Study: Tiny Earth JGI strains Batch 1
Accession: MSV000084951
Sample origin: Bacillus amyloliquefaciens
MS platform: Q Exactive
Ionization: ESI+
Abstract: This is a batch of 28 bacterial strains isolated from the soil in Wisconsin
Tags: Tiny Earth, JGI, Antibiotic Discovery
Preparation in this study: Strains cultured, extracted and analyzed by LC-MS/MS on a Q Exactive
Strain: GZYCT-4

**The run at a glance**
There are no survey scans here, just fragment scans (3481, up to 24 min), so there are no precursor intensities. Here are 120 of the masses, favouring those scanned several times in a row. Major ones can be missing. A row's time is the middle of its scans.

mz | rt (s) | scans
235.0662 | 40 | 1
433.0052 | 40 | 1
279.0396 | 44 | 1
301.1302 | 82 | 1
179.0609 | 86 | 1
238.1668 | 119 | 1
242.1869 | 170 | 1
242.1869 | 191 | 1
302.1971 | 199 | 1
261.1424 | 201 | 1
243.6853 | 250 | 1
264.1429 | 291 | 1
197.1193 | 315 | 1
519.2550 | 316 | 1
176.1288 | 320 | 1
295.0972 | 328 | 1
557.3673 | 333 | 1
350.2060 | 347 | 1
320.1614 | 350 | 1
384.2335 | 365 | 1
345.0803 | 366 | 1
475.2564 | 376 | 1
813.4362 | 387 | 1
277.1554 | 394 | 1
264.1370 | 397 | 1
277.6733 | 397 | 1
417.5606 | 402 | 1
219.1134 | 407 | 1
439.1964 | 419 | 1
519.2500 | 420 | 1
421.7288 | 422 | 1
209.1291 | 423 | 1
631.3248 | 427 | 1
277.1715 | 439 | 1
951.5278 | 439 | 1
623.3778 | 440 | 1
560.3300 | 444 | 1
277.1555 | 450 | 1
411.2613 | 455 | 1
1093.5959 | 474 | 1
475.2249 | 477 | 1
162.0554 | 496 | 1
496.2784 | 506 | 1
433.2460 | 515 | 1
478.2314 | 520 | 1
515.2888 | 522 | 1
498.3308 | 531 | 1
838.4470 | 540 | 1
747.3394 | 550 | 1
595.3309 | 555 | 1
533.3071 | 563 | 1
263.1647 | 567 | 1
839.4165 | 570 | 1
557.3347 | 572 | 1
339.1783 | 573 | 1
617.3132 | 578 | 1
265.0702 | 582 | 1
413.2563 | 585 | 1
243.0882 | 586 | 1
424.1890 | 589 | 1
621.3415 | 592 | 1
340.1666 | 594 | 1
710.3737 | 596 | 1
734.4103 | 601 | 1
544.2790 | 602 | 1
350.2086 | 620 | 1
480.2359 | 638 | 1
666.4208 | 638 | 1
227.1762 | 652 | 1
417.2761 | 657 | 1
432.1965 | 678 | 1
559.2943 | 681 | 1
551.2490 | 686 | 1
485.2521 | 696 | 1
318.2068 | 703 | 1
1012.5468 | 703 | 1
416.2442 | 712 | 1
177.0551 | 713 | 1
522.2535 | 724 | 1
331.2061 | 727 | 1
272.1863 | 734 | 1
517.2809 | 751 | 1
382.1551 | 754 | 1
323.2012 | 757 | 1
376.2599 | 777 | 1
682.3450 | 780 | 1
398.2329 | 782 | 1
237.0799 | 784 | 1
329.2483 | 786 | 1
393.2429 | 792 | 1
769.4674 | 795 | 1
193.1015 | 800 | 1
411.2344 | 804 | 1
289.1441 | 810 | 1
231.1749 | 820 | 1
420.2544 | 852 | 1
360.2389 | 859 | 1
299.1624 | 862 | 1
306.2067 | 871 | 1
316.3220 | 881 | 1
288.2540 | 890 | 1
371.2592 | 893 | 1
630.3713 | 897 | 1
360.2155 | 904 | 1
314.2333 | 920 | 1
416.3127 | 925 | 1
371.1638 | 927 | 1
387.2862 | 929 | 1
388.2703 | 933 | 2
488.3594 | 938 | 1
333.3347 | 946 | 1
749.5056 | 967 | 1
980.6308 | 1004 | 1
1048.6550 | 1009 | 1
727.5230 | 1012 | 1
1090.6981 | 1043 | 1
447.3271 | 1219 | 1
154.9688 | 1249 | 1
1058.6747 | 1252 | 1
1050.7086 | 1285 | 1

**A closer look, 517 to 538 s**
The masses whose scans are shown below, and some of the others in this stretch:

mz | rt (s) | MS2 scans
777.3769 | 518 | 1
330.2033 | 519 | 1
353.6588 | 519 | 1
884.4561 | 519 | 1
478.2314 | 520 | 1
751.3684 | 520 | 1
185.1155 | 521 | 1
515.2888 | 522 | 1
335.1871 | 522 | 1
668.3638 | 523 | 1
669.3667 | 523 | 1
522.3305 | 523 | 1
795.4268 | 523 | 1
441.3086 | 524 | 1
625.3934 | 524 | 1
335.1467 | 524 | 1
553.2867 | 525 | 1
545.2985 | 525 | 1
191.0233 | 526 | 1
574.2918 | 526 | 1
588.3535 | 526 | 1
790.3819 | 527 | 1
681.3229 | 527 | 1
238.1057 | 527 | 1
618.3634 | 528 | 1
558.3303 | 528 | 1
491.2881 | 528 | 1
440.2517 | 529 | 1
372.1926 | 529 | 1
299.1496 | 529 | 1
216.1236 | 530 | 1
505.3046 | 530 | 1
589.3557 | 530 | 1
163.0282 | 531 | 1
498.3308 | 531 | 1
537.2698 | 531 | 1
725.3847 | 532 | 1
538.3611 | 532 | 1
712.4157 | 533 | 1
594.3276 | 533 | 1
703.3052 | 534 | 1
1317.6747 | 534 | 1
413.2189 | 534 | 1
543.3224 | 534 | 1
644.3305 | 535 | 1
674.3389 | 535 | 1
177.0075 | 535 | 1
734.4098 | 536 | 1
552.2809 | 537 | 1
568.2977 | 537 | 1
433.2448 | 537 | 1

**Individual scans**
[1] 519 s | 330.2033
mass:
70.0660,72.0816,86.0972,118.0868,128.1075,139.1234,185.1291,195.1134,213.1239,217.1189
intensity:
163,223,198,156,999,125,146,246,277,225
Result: C15H28N3O5+; most likely C15H27N3O5 as [M+H]+. No structure assigned. Estimated probability 0.85. Likely class: Carboxylic acids and derivatives.
Annotated peaks: 70.0660 C4H8N+; 72.0816 C4H10N+; 86.0972 C5H12N+; 118.0868 C5H12NO2+; 128.1075 C7H14NO+; 139.1234 C8H15N2+; 185.1291 C9H17N2O2+; 195.1134 C10H15N2O2+; 213.1239 C10H17N2O3+; 217.1189 C9H17N2O4+

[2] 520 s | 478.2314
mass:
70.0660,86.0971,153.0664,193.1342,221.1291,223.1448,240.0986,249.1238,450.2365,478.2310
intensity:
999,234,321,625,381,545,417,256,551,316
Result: Neutral losses: CO to 450.2365. Small ions: 153.0664 C7H9N2O2+, 86.0971 C5H12N+. Commonly read as 86.0971 (leucine or isoleucine immonium), though other structures fit.

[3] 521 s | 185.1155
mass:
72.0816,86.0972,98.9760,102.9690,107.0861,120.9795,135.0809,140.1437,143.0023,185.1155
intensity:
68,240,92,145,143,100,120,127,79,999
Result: Not annotated.

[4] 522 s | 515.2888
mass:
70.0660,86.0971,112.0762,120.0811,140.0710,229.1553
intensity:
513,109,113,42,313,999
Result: Composition C27H39N4O6+; not identified further. Estimated probability 0.95.
Annotated peaks: 70.0660 C4H8N+; 86.0971 C5H12N+; 112.0762 C6H10NO+; 120.0811 C8H10N+; 140.0710 C7H10NO2+; 229.1553 C11H21N2O3+

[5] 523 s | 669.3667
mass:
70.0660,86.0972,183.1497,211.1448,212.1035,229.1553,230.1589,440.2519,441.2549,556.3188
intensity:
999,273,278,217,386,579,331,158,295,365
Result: C30H50N7O10+; most likely C30H49N7O10 as [M+H]+. No structure assigned. What was isolated is the M+1 isotope of that ion. Estimated probability 0.73.

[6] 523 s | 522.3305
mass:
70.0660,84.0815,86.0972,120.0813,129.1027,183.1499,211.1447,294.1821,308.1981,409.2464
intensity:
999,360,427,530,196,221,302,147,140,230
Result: C26H44N5O6+; most likely C26H43N5O6 as [M+H]+. No structure assigned. Estimated probability 0.95. Likely class: Polypeptides.
Annotated peaks: 70.0660 C4H8N+; 84.0815 C5H10N+; 86.0972 C5H12N+; 120.0813 C8H10N+; 129.1027 C6H13N2O+; 183.1499 C10H19N2O+; 211.1447 C11H19N2O2+; 294.1821 C15H24N3O3+; 308.1981 C16H26N3O3+; 409.2464 C20H33N4O5+

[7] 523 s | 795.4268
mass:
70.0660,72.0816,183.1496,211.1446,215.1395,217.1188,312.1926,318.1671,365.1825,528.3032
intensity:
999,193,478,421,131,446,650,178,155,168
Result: C36H59N8O12+; most likely C36H58N8O12 as [M+H]+. No structure assigned. Estimated probability 0.98.
Annotated peaks: 70.0660 C4H8N+; 72.0816 C4H10N+; 183.1496 C10H19N2O+; 211.1446 C11H19N2O2+; 215.1395 C10H19N2O3+; 217.1188 C9H17N2O4+; 312.1926 C15H26N3O4+; 318.1671 C13H24N3O6+

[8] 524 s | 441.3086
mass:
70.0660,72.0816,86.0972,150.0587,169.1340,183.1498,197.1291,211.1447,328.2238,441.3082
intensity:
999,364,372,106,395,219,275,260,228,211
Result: C22H41N4O5+; most likely C22H40N4O5 as [M+H]+. No structure assigned. Estimated probability 0.98.
Annotated peaks: 70.0660 C4H8N+; 72.0816 C4H10N+; 86.0972 C5H12N+; 169.1340 C9H17N2O+; 183.1498 C10H19N2O+; 197.1291 C10H17N2O2+; 211.1447 C11H19N2O2+; 328.2238 C16H30N3O4+; 441.3082 precursor

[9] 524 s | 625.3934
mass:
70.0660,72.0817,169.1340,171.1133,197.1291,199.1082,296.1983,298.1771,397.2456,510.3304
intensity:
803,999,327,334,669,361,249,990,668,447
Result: C30H53N6O8+; most likely C30H52N6O8 as [M+H]+. No structure assigned. Estimated probability 0.99. Likely class: Polypeptides.
Annotated peaks: 70.0660 C4H8N+; 72.0817 C4H10N+; 169.1340 C9H17N2O+; 171.1133 C8H15N2O2+; 197.1291 C10H17N2O2+; 199.1082 C9H15N2O3+; 296.1983 C15H26N3O3+; 298.1771 C14H24N3O4+; 397.2456 C19H33N4O5+; 510.3304 C25H44N5O6+

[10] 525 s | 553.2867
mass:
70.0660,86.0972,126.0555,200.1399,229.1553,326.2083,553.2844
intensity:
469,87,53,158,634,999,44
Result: Small ions: 126.0555 C6H8NO2+, 86.0972 C5H12N+.

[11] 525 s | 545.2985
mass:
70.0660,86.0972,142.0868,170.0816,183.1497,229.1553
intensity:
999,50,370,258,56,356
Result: Composition C28H41N4O7+; not identified further. Estimated probability 0.99.
Annotated peaks: 70.0660 C4H8N+; 86.0972 C5H12N+; 142.0868 C7H12NO2+; 170.0816 C8H12NO3+; 183.1497 C10H19N2O+; 229.1553 C11H21N2O3+

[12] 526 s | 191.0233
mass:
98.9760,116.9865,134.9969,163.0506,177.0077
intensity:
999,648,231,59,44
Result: Probably not a sample metabolite as such: calcium adduct ion, CaC5H11O5+. Estimated probability 0.88.

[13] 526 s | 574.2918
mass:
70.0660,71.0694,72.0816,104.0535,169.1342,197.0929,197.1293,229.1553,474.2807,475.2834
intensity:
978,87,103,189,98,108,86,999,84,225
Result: C25H44N5O8S+; most likely C25H43N5O8S as [M+H]+. No structure assigned. Estimated probability 0.95. Likely class: Carboxylic acids and derivatives.
Annotated peaks: 70.0660 C4H8N+; 72.0816 C4H10N+; 104.0535 C4H10NS+; 169.1342 C9H17N2O+; 197.0929 C9H13N2O3+; 197.1293 C10H17N2O2+; 229.1553 C11H21N2O3+; 475.2834 C21H41N5O5S+•

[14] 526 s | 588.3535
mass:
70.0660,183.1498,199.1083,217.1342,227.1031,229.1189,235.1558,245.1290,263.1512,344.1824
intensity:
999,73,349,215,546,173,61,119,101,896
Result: C29H46N7O6+; most likely C29H45N7O6 as [M+H]+. No structure assigned. Estimated probability 0.74.
Annotated peaks: 70.0660 C4H8N+; 183.1498 C10H19N2O+; 199.1083 C9H15N2O3+; 217.1342 C13H17N2O+; 227.1031 C10H15N2O4+; 229.1189 C10H17N2O4+; 245.1290 C14H17N2O2+; 263.1512 C13H19N4O2+; 344.1824 C15H26N3O6+

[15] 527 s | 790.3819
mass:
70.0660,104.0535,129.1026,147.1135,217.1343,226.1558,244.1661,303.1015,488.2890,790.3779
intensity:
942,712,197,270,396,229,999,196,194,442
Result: Small ions: 147.1135 C6H15N2O2+, 129.1026 C6H13N2O+.

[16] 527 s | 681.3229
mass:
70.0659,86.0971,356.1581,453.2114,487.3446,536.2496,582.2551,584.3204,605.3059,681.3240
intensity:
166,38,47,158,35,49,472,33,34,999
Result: C32H46N6NaO9+; most likely C32H46N6O9 as [M+Na]+. No structure assigned. Estimated probability 0.96.
Annotated peaks: 70.0659 C4H8N+; 86.0971 C5H12N+; 356.1581 C14H22N5O6+; 487.3446 C31H43N4O+; 536.2496 C26H35N5NaO6+; 582.2551 C27H37N5NaO8+ (C5H9NO lost); 681.3240 precursor

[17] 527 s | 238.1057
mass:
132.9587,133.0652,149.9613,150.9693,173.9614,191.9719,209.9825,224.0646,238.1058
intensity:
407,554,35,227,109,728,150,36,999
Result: Composition C10H17NNaO4+; not identified further. Another ion of the same compound would help confirm this.

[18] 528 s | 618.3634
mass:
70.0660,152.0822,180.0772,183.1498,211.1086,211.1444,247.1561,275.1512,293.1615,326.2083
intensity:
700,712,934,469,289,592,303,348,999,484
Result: C30H48N7O7+; most likely C30H47N7O7 as [M+H]+. No structure assigned. Estimated probability 0.97. Likely class: Polypeptides.
Annotated peaks: 70.0660 C4H8N+; 152.0822 C7H10N3O+; 180.0772 C8H10N3O2+; 183.1498 C10H19N2O+; 211.1086 C10H15N2O3+; 211.1444 C11H19N2O2+; 247.1561 C13H19N4O+; 275.1512 C14H19N4O2+; 326.2083 C16H28N3O4+

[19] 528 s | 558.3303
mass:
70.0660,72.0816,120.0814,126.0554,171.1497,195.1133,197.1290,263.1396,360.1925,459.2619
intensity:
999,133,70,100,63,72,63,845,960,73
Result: C29H44N5O6+; most likely C29H43N5O6 as [M+H]+. No structure assigned. Estimated probability 0.97. Likely class: Polypeptides.
Annotated peaks: 70.0660 C4H8N+; 72.0816 C4H10N+; 120.0814 C8H10N+; 126.0554 C6H8NO2+; 171.1497 C9H19N2O+; 195.1133 C10H15N2O2+; 197.1290 C10H17N2O2+; 263.1396 C14H19N2O3+; 360.1925 C19H26N3O4+; 459.2619 C24H35N4O5+ (C5H9NO lost)
Candidates for C29H43N5O6 [M+H]+, with the chance of each: CC(C)C(N)C(=O)NC(C(=O)N1CCCC1C(=O)N1CCCC1C(=O)NC(Cc1ccccc1)C(=O)O)C(C)C (59%); not listed (41%)

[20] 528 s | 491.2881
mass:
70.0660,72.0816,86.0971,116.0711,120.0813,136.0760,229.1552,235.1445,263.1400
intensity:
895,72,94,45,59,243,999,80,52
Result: Ion formula probably C25H39N4O6+. Estimated probability 0.89.
Annotated peaks: 70.0660 C4H8N+; 72.0816 C4H10N+; 86.0971 C5H12N+; 116.0711 C5H10NO2+; 120.0813 C8H10N+; 136.0760 C8H10NO+; 229.1552 C11H21N2O3+; 235.1445 C13H19N2O2+; 263.1400 C14H19N2O3+

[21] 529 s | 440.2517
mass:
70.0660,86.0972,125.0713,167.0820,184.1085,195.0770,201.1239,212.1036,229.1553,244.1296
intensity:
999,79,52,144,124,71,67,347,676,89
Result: C20H34N5O6+; most likely C20H33N5O6 as [M+H]+. No structure assigned. A better scan would help confirm this. Estimated probability 0.93.
Annotated peaks: 70.0660 C4H8N+; 86.0972 C5H12N+; 125.0713 C6H9N2O+; 167.0820 C8H11N2O2+; 184.1085 C8H14N3O2+; 195.0770 C9H11N2O3+; 201.1239 C9H17N2O3+; 212.1036 C9H14N3O3+; 229.1553 C11H21N2O3+; 244.1296 C10H18N3O4+

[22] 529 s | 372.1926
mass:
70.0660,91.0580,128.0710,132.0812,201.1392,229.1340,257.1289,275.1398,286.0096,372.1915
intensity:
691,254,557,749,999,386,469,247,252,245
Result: C20H26N3O4+; most likely C20H25N3O4 as [M+H]+. No structure assigned. Estimated probability 0.86. Likely class: Carboxylic acids and derivatives.
Annotated peaks: 70.0660 C4H8N+; 128.0710 C6H10NO2+; 132.0812 C9H10N+; 201.1392 C13H17N2+; 229.1340 C14H17N2O+; 257.1289 C15H17N2O2+; 275.1398 C15H19N2O3+ (C5H7NO lost); 372.1915 precursor
Candidates for C20H25N3O4 [M+H]+, with the chance of each: O=C(O)C1CCCN1C(=O)C(Cc1ccccc1)N1CN2CCCC2C1=O (in silico) (10%); not listed (90%)

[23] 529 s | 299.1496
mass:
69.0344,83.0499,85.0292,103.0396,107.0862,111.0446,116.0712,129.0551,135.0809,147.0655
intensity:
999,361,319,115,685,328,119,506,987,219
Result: C15H23O6+; most likely C15H22O6 as [M+H]+. No structure assigned. Estimated probability 0.98.
Annotated peaks: 69.0344 C4H5O+; 83.0499 C5H7O+; 85.0292 C4H5O2+; 103.0396 C4H7O3+; 107.0862 C8H11+; 111.0446 C6H7O2+; 129.0551 C6H9O3+; 135.0809 C9H11O+; 147.0655 C6H11O4+
Candidates for C15H22O6 [M+H]+, with the chance of each: Cc1ccc(C2OCC(O)C(C(O)C(O)CO)O2)cc1C (14%); Cc1ccc(C2OC(CO)C(O)C(C(O)CO)O2)cc1C (11%); Cc1ccc(C2OCC(O)C(C(O)C(O)CO)O2)c(C)c1 (5%); not listed (70%)

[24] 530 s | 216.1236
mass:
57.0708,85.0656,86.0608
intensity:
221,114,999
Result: Composition C10H18NO4+; not identified further. Estimated probability 1.00. Likely class: Carboxylic acids and derivatives.
Annotated peaks: 57.0708 C4H9+; 85.0656 C5H9O+; 86.0608 C4H8NO+

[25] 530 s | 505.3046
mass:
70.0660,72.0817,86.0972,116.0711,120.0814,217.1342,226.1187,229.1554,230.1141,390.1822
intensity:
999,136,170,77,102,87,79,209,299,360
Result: C26H41N4O6+; most likely C26H40N4O6 as [M+H]+. No structure assigned. A better scan would help confirm this. Estimated probability 0.77.
Annotated peaks: 70.0660 C4H8N+; 72.0817 C4H10N+; 86.0972 C5H12N+; 116.0711 C5H10NO2+; 120.0814 C8H10N+; 217.1342 C13H17N2O+; 226.1187 C10H16N3O3+; 229.1554 C11H21N2O3+; 230.1141 C9H16N3O4+

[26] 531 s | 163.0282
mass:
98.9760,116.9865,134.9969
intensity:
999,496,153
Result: Reads as inorganic or metal-containing ion. Estimated probability 0.80.

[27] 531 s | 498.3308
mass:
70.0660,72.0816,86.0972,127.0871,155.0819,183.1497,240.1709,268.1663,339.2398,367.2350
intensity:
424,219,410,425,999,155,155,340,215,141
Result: C24H44N5O6+; most likely C24H43N5O6 as [M+H]+. No structure assigned. Estimated probability 0.99. Likely class: Polypeptides.
Annotated peaks: 70.0660 C4H8N+; 72.0816 C4H10N+; 86.0972 C5H12N+; 127.0871 C6H11N2O+; 155.0819 C7H11N2O2+; 183.1497 C10H19N2O+; 240.1709 C12H22N3O2+; 268.1663 C13H22N3O3+; 339.2398 C17H31N4O3+; 367.2350 C18H31N4O4+

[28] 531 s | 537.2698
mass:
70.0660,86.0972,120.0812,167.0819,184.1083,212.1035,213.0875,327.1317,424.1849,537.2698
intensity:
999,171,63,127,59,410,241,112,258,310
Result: C24H37N6O8+; most likely C24H36N6O8 as [M+H]+. No structure assigned. Estimated probability 0.94. Likely class: Peptidomimetics.
Annotated peaks: 70.0660 C4H8N+; 86.0972 C5H12N+; 120.0812 C8H10N+; 167.0819 C8H11N2O2+; 184.1083 C8H14N3O2+; 212.1035 C9H14N3O3+; 213.0875 C9H13N2O4+; 327.1317 C13H19N4O6+; 424.1849 C18H26N5O7+; 537.2698 precursor

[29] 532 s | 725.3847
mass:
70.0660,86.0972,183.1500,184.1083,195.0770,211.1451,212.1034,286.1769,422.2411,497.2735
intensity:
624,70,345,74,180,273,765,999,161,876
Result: Ion formula probably C32H53N8O11+. Estimated probability 0.79.
Annotated peaks: 70.0660 C4H8N+; 86.0972 C5H12N+; 183.1500 C10H19N2O+; 184.1083 C8H14N3O2+; 195.0770 C9H11N2O3+; 211.1451 C11H19N2O2+; 212.1034 C9H14N3O3+; 286.1769 C13H24N3O4+

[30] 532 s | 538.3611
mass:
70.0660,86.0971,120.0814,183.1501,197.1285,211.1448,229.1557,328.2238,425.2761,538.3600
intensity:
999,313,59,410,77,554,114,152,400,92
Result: C27H48N5O6+; most likely C27H47N5O6 as [M+H]+. No structure assigned. Estimated probability 0.99. Likely class: Polypeptides.
Annotated peaks: 70.0660 C4H8N+; 86.0971 C5H12N+; 120.0814 C8H10N+; 183.1501 C10H19N2O+; 197.1285 C10H17N2O2+; 211.1448 C11H19N2O2+; 229.1557 C11H21N2O3+; 328.2238 C16H30N3O4+; 538.3600 precursor

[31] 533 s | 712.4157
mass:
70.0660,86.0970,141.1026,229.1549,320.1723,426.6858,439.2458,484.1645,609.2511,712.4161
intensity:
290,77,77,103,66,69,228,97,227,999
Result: Small ions: 141.1026 C7H13N2O+, 86.0970 C5H12N+. Commonly read as 86.0970 (leucine or isoleucine immonium), though other structures fit.

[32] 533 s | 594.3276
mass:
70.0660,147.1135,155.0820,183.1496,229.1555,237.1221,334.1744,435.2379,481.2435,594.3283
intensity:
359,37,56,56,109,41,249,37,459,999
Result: C30H45N5NaO6+; most likely C30H45N5O6 as [M+Na]+. No structure assigned. Estimated probability 0.94.
Annotated peaks: 70.0660 C4H8N+; 147.1135 C6H15N2O2+; 155.0820 C7H11N2O2+; 183.1496 C10H19N2O+; 229.1555 C11H21N2O3+; 237.1221 C10H18N2NaO3+; 435.2379 C23H32N4NaO3+; 481.2435 C24H34N4NaO5+; 594.3283 precursor
Candidates for C30H45N5O6 [M+Na]+, with the chance of each: CCC(C)C(NC(=O)C(Cc1ccccc1)NC(=O)C1CCCN1C(=O)C1CCCN1C(=O)C(N)C(C)C)C(=O)O (in silico) (9%); CC(C)CC(NC(=O)C(Cc1ccccc1)NC(=O)C1CCCN1C(=O)C1CCCN1C(=O)C(N)C(C)C)C(=O)O (8%); not listed (83%)

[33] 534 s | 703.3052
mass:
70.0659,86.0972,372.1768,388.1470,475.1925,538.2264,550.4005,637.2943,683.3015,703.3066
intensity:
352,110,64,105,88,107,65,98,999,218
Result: Small ions: 86.0972 C5H12N+.

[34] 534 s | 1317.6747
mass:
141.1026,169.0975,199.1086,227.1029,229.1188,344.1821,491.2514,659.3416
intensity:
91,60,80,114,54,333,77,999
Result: Composition C64H93N12O18+; not identified further. Another ion of the same compound would help confirm this. Some main peaks are unassigned, so the spectrum may be mixed.

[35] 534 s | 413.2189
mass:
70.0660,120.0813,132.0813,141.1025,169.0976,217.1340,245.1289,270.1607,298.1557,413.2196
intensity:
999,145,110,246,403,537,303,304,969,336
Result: C22H29N4O4+; most likely C22H28N4O4 as [M+H]+. No structure assigned. Estimated probability 0.74.
Annotated peaks: 70.0660 C4H8N+; 120.0813 C8H10N+; 132.0813 C9H10N+; 141.1025 C7H13N2O+; 169.0976 C8H13N2O2+; 217.1340 C13H17N2O+; 245.1289 C14H17N2O2+; 270.1607 C16H20N3O+; 298.1557 C17H20N3O2+; 413.2196 precursor

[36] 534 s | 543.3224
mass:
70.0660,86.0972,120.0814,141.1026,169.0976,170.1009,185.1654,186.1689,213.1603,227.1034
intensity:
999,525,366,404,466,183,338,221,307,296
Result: Small ions: 169.0976 C8H13N2O2+, 141.1026 C7H13N2O+, 120.0814 C8H10N+, 86.0972 C5H12N+. Commonly read as 120.0814 (phenylalanine immonium), 86.0972 (leucine or isoleucine immonium), though other structures fit.

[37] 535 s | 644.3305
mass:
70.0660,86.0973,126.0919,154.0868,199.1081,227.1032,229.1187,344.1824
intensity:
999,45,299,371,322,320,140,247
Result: Small ions: 154.0868 C8H12NO2+, 126.0919 C7H12NO+.

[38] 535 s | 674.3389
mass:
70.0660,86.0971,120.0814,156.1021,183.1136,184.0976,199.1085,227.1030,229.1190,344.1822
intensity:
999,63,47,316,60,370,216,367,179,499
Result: Ion formula probably C33H48N5O10+. Estimated probability 0.66.
Annotated peaks: 70.0660 C4H8N+; 86.0971 C5H12N+; 120.0814 C8H10N+; 156.1021 C8H14NO2+; 183.1136 C9H15N2O2+; 184.0976 C9H14NO3+; 199.1085 C9H15N2O3+; 227.1030 C10H15N2O4+; 229.1190 C10H17N2O4+; 344.1822 C15H26N3O6+

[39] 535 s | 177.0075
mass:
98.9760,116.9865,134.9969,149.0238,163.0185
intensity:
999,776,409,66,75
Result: Probably not a sample metabolite as such: calcium adduct ion, CaC4H9O5+. Estimated probability 0.91.

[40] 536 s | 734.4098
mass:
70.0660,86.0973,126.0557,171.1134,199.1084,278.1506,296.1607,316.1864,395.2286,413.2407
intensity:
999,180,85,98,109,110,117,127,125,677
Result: Ion formula probably C35H56N7O10+. Estimated probability 0.59.
Annotated peaks: 70.0660 C4H8N+; 86.0973 C5H12N+; 126.0557 C6H8NO2+; 171.1134 C8H15N2O2+; 199.1084 C9H15N2O3+; 278.1506 C14H20N3O3+; 316.1864 C12H24N6O4+•; 395.2286 C18H35O9+

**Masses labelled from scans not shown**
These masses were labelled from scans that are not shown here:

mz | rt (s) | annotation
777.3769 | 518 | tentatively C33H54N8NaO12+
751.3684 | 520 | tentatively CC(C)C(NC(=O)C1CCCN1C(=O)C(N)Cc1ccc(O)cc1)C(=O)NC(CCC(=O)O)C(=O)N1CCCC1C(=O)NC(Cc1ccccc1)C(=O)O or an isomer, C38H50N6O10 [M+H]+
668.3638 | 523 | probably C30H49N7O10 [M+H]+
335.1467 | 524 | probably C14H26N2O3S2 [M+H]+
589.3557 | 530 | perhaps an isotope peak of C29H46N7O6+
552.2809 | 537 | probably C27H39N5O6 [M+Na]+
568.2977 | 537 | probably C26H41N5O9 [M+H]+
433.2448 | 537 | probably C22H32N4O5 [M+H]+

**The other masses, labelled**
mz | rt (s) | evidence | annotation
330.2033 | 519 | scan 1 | probably C15H27N3O5 [M+H]+
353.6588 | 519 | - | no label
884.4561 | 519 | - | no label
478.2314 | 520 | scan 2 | no label
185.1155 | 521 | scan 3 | no label
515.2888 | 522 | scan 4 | C27H39N4O6+
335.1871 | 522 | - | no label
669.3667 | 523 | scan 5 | perhaps an isotope peak of C30H50N7O10+
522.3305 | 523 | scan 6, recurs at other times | probably C26H43N5O6 [M+H]+ (perhaps background, or a peak's tail)
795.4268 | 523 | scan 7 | probably C36H58N8O12 [M+H]+
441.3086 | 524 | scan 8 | probably C22H40N4O5 [M+H]+
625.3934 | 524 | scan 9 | probably C30H52N6O8 [M+H]+
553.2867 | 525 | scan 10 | no label
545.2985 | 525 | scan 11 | C28H41N4O7+
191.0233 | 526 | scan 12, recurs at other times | probably a calcium adduct ion (perhaps background, or a peak's tail)
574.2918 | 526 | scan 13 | probably C25H43N5O8S [M+H]+
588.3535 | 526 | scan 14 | probably C29H45N7O6 [M+H]+
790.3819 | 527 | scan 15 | no label
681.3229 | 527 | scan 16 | probably C32H46N6O9 [M+Na]+
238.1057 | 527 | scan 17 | probably C10H17NNaO4+
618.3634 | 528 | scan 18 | probably C30H47N7O7 [M+H]+
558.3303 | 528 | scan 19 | probably C29H43N5O6 [M+H]+
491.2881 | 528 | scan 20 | tentatively C25H39N4O6+
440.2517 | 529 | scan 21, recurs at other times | probably C20H33N5O6 [M+H]+ (perhaps background, or a peak's tail)
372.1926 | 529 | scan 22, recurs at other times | probably C20H25N3O4 [M+H]+ (perhaps background, or a peak's tail)
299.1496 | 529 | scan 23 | probably C15H22O6 [M+H]+
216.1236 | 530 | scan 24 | C10H18NO4+
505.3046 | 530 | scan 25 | probably C26H40N4O6 [M+H]+
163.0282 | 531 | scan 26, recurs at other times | probably an inorganic or metal-containing ion (perhaps background, or a peak's tail)
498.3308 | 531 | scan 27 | probably C24H43N5O6 [M+H]+
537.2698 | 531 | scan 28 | probably C24H36N6O8 [M+H]+
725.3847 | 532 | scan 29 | tentatively C32H53N8O11+
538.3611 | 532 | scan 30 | probably C27H47N5O6 [M+H]+
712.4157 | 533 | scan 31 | no label
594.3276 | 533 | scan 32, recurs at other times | probably C30H45N5O6 [M+Na]+ (perhaps background, or a peak's tail)
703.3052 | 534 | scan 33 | no label
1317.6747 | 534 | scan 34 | probably C64H93N12O18+ (the spectrum may be mixed)
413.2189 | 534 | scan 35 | probably C22H28N4O4 [M+H]+
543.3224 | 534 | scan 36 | no label
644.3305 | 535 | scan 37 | no label
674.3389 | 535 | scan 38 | tentatively C33H48N5O10+
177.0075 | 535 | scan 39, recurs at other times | probably a calcium adduct ion (perhaps background, or a peak's tail)
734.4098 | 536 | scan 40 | tentatively C35H56N7O10+